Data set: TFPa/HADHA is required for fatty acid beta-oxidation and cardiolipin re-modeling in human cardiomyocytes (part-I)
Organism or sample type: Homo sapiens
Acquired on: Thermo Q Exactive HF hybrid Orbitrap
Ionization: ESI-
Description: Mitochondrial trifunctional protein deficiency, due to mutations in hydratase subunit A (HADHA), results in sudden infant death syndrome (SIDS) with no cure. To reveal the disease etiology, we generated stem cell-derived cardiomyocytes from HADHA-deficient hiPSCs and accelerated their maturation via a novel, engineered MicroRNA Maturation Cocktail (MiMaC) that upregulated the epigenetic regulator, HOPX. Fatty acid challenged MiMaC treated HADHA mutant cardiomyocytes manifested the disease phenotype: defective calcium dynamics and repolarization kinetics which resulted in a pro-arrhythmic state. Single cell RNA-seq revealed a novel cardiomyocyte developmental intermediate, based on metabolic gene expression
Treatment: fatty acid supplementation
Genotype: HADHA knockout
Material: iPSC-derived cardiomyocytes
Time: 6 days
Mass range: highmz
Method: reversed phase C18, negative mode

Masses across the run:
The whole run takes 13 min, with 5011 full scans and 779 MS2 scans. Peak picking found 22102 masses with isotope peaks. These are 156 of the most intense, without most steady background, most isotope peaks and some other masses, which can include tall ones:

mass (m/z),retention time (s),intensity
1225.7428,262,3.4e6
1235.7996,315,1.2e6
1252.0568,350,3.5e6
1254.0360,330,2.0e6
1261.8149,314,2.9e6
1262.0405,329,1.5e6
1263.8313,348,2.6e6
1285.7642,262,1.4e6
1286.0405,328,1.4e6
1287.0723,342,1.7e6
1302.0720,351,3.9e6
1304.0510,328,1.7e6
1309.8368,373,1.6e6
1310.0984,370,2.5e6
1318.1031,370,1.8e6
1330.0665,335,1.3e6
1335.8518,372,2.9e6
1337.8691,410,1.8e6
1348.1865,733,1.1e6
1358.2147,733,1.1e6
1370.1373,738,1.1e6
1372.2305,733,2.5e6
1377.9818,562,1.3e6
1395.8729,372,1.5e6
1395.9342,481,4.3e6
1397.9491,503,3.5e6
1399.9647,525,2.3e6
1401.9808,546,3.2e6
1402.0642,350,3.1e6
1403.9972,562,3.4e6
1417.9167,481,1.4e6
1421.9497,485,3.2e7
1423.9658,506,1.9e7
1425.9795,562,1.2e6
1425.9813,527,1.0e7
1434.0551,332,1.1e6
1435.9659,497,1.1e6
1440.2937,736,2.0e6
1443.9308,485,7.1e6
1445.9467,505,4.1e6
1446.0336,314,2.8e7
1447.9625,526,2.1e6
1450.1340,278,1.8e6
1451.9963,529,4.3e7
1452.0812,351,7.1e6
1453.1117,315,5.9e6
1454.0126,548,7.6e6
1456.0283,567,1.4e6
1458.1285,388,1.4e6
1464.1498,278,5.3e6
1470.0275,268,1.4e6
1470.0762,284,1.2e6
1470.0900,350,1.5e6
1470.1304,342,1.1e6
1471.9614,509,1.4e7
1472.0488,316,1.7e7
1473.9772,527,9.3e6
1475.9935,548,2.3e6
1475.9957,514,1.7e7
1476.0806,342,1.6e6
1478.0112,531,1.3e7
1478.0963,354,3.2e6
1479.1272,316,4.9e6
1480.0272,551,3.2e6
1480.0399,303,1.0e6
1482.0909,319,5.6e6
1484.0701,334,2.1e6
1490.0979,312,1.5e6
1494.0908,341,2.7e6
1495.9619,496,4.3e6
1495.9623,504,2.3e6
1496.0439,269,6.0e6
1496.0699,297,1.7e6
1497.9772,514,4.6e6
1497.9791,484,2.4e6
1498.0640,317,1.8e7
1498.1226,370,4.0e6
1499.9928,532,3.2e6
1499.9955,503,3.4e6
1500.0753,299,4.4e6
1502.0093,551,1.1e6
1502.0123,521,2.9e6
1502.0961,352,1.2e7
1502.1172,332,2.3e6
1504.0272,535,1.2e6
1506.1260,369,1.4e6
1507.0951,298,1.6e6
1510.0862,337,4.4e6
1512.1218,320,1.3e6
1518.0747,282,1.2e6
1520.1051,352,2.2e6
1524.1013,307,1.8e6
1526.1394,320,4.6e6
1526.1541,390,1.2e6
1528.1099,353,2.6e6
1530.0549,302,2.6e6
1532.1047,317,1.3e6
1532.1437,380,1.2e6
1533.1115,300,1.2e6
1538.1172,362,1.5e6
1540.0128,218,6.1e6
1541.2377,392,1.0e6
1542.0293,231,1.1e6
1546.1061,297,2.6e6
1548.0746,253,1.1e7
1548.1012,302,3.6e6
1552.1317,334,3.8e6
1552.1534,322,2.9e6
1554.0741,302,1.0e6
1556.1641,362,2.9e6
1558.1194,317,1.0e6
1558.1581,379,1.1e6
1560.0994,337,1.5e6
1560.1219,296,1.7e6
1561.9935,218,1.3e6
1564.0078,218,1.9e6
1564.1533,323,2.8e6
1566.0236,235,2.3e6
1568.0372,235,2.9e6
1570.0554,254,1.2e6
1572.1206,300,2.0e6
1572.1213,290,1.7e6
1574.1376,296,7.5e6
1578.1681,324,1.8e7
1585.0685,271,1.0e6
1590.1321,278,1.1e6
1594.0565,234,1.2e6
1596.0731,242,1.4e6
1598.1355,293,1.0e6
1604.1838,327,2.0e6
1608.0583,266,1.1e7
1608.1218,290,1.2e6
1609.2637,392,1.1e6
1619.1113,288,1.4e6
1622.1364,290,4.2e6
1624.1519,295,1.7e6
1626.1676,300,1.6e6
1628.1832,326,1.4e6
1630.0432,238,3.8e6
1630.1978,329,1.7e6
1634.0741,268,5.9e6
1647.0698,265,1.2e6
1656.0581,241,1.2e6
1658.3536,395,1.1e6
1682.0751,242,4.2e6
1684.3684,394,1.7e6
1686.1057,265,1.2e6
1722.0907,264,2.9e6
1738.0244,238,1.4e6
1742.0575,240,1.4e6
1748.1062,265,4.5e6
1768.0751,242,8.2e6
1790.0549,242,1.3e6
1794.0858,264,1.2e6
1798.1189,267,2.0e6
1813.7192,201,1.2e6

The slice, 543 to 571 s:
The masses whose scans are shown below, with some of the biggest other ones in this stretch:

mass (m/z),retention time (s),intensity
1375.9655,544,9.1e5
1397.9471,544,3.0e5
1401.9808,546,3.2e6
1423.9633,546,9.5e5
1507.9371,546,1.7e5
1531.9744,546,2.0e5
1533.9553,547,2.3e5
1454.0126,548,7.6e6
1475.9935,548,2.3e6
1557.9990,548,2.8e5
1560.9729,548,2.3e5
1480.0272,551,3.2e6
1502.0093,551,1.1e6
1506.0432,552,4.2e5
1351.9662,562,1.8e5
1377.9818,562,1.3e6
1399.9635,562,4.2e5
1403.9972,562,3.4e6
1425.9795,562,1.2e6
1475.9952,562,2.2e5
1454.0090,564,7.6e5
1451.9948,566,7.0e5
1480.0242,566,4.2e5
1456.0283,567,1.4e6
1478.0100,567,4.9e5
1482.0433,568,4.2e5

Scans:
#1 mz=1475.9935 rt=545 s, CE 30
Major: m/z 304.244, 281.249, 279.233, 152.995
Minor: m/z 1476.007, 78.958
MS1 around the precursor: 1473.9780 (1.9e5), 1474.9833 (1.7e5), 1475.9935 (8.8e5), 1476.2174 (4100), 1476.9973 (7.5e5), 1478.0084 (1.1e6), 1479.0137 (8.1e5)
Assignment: C81H146NaO17P2-; most likely C81H148O17P2 as [M+Na-2H]-. No structure assigned. Likely class: Glycerophospholipids. Another ion of the same compound would help confirm this.

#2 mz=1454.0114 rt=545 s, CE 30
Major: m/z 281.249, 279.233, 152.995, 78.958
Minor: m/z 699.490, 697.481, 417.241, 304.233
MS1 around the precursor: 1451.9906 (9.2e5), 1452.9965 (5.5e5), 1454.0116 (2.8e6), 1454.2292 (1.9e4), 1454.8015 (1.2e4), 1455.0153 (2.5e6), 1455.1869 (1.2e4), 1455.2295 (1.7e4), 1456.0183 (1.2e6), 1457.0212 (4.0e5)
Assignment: Appears at about the same time as scan 1, and the two masses fit one molecule, C81H148O17P2, as [M+Na-2H]- there and [M-H]- here. The ion is then C81H147O17P2-.

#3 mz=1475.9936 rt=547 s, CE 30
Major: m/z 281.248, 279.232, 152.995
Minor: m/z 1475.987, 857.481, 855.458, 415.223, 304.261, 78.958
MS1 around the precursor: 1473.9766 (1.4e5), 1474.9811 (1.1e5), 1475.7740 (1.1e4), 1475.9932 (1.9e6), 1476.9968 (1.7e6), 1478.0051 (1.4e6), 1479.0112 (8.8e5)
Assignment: C81H146NaO17P2-; most likely C81H148O17P2 as [M+Na-2H]-. No structure assigned. Likely class: Glycerophospholipids. Another ion of the same compound would help confirm this.

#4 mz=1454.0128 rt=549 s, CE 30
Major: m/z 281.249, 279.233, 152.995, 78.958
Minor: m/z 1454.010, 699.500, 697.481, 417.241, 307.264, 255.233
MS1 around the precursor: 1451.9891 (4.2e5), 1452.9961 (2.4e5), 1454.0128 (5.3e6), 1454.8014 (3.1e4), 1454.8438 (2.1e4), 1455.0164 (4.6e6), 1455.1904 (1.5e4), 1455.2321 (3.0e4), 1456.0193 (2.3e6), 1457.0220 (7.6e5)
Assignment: Comes out with scan 1, and together they fit one molecule, C81H148O17P2, as [M+Na-2H]- there and [M-H]- here. The ion is then C81H147O17P2-.

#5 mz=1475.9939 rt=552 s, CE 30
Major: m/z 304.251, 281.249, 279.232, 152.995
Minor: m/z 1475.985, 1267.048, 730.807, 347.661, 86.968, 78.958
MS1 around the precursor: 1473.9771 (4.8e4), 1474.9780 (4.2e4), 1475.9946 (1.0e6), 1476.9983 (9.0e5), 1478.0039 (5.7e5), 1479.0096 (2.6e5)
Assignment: Best ion formula, uncertain: C83H145O17P2-.

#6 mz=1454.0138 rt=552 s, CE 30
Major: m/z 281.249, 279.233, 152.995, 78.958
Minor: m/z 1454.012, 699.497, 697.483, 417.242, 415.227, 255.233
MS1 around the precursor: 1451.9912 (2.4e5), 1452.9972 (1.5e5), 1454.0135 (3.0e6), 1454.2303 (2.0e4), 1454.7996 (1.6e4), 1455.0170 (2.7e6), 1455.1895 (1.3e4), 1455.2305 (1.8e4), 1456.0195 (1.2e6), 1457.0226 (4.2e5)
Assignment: Comes out with scan 1, and together they fit one molecule, C81H148O17P2, as [M+Na-2H]- there and [M-H]- here. That would make the ion C81H147O17P2-.

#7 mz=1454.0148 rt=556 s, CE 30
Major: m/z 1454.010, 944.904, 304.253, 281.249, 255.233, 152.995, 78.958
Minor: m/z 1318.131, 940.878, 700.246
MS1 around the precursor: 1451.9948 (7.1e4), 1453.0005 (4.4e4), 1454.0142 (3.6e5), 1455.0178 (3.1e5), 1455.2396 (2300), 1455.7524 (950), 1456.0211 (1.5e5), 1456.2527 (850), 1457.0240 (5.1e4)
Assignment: Comes out with scan 1, and the two masses fit one molecule, C81H148O17P2, as [M+Na-2H]- there and [M-H]- here. The ion is then C81H147O17P2-.

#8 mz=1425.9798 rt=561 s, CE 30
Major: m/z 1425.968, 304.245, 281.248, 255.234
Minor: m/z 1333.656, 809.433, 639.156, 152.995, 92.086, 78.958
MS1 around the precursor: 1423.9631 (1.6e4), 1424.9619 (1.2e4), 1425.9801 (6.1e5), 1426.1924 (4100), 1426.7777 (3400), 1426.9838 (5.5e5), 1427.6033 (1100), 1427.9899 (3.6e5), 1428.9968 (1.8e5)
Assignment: Probably CL 70:5, C79H144O17P2, as [M-H]-.

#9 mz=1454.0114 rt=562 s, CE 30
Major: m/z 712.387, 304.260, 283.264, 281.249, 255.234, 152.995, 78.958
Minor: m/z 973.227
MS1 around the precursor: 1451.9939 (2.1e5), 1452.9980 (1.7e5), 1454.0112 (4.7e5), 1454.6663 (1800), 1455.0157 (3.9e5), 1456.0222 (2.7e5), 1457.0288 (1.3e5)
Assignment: Best ion formula, uncertain: C81H147O17P2-. Likely class: Glycerophospholipids. A better scan would help confirm this.

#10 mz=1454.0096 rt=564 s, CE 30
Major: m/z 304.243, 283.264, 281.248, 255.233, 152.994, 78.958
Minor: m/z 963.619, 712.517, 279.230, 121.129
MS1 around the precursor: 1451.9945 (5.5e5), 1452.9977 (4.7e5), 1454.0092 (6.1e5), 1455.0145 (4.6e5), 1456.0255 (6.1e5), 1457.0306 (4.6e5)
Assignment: Best ion formula, uncertain: C81H147O17P2-. A better scan would help confirm this.

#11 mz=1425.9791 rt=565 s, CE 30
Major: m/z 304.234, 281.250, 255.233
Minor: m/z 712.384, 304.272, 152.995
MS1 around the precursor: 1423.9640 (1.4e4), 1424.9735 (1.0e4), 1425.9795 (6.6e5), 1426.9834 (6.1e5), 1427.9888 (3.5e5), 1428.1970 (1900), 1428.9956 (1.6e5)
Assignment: Best ion formula, uncertain: C79H143O17P2-. A better scan would help confirm this.

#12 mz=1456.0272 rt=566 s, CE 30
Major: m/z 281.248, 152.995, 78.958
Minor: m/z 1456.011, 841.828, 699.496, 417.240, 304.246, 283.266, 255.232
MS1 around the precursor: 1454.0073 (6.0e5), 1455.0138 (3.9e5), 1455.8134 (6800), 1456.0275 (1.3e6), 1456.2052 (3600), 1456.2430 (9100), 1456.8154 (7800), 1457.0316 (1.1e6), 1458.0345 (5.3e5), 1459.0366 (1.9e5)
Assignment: Best ion formula, uncertain: C81H147O17P2-. What was isolated is the M+2 isotope of that ion.

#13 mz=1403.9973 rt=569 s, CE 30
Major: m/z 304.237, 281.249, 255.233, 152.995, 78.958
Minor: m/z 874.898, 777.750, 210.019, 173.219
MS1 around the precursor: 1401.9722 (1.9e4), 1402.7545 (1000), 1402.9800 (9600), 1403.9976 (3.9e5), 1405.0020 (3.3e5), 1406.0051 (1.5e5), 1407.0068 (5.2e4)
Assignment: Best ion formula, uncertain: C77H145O17P2-.

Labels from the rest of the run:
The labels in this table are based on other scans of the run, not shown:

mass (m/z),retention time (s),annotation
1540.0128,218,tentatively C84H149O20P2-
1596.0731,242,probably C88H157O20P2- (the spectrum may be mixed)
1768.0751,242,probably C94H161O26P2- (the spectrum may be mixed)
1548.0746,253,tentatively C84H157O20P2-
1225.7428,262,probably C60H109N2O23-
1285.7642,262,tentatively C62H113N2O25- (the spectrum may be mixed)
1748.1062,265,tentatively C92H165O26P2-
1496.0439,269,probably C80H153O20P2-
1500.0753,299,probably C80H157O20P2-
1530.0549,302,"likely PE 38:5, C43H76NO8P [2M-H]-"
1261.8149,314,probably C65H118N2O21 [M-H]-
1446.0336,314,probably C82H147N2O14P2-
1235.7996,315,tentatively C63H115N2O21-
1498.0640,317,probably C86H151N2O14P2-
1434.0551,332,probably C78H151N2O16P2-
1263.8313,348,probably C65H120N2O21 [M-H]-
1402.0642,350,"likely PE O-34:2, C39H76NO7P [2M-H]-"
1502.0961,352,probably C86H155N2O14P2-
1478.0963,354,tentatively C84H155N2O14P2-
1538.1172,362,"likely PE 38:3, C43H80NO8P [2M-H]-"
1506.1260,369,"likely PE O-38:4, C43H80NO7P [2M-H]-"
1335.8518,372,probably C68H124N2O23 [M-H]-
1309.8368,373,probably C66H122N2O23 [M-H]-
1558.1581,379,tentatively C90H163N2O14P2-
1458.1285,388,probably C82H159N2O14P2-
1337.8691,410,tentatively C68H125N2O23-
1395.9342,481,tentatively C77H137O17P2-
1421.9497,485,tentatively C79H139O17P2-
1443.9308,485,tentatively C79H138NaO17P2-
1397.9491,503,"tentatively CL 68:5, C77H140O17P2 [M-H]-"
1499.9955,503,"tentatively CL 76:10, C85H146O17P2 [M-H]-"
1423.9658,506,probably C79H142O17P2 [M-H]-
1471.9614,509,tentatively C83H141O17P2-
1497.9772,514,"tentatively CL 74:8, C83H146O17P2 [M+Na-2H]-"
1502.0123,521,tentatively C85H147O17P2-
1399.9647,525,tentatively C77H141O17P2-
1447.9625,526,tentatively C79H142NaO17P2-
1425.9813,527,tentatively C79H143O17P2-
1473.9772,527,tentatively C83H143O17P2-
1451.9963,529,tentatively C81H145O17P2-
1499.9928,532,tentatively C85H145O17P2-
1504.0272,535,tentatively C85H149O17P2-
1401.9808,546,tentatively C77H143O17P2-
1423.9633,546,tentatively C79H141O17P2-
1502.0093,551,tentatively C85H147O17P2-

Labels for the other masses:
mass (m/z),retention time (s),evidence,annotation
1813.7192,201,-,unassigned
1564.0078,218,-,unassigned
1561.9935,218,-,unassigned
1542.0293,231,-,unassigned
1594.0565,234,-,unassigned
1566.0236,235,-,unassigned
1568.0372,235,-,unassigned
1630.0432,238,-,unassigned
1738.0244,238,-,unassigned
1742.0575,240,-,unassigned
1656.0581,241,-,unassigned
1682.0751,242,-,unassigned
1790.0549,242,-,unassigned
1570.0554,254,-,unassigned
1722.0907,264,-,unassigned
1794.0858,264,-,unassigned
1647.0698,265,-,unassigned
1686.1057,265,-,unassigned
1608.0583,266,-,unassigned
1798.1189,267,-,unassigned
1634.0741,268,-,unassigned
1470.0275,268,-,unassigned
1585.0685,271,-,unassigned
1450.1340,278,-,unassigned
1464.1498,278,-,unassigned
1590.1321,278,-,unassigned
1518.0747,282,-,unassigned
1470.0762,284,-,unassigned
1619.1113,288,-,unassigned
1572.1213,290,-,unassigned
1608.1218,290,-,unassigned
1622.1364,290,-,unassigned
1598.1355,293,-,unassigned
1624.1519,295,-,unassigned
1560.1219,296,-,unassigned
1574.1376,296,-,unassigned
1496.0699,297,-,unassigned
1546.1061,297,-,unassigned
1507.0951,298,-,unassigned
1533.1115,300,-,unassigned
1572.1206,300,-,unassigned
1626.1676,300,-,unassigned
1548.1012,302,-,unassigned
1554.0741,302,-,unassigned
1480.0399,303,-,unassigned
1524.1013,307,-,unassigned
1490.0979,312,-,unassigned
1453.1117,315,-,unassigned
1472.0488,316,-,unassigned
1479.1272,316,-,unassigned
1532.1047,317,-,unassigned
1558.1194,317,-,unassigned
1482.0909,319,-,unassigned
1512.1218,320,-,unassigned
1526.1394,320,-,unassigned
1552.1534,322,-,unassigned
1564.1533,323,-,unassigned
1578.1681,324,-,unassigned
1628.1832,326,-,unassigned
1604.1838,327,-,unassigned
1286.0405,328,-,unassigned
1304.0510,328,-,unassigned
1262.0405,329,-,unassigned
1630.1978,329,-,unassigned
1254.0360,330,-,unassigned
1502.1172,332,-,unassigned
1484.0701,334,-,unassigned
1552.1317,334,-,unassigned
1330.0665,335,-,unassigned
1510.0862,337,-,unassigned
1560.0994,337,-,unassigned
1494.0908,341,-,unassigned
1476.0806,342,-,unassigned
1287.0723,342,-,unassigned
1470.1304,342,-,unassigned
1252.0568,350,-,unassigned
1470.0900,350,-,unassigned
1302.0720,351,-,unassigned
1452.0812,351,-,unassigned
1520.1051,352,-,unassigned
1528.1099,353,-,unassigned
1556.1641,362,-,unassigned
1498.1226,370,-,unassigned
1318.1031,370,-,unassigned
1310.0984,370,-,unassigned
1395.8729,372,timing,probably [M+CH3COO]- of the molecule that gives 1335.8518 (C68H124N2O23)
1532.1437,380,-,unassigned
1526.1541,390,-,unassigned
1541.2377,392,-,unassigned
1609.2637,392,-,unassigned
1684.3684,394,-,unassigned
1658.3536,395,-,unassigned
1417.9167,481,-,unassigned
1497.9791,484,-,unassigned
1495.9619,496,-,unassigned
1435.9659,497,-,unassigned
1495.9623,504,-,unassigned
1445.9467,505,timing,probably [M+Na-2H]- of the molecule that gives 1423.9658 (C79H142O17P2)
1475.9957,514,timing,probably [M-H]- of the molecule that gives 1497.9772 (tentatively CL 74:8)
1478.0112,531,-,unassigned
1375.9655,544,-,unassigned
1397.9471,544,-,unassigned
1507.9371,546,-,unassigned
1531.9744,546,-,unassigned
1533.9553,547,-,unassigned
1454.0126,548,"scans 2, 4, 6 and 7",probably C81H148O17P2 [M-H]-
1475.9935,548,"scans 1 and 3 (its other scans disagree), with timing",probably [M+Na-2H]- of the molecule that gives 1454.0126 (C81H148O17P2)
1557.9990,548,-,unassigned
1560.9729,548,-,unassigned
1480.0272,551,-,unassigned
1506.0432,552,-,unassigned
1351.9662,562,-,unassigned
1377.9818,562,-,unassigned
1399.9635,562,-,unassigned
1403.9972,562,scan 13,tentatively C77H145O17P2-
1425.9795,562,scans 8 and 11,"likely CL 70:5, C79H144O17P2 [M-H]-"
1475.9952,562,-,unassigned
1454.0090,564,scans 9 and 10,tentatively C81H147O17P2-
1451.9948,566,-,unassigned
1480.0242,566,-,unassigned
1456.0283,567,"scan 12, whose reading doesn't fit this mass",unassigned
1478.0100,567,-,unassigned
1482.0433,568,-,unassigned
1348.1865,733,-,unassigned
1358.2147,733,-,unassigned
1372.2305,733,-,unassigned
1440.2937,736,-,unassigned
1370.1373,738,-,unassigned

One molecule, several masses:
- At 372 s, 2 masses probably come from one molecule, C68H124N2O23: 1335.8518 [M-H]- and 1395.8729 [M+CH3COO]-.
- At 506 s, 2 masses probably come from one molecule, C79H142O17P2: 1423.9658 [M-H]- and 1445.9467 [M+Na-2H]-.
- At 514 s, 2 masses probably come from one molecule, tentatively CL 74:8 (C83H146O17P2): 1497.9772 [M+Na-2H]- and 1475.9957 [M-H]-.
- At 548 s, 2 masses probably come from one molecule, C81H148O17P2: 1454.0126 [M-H]- and 1475.9935 [M+Na-2H]-.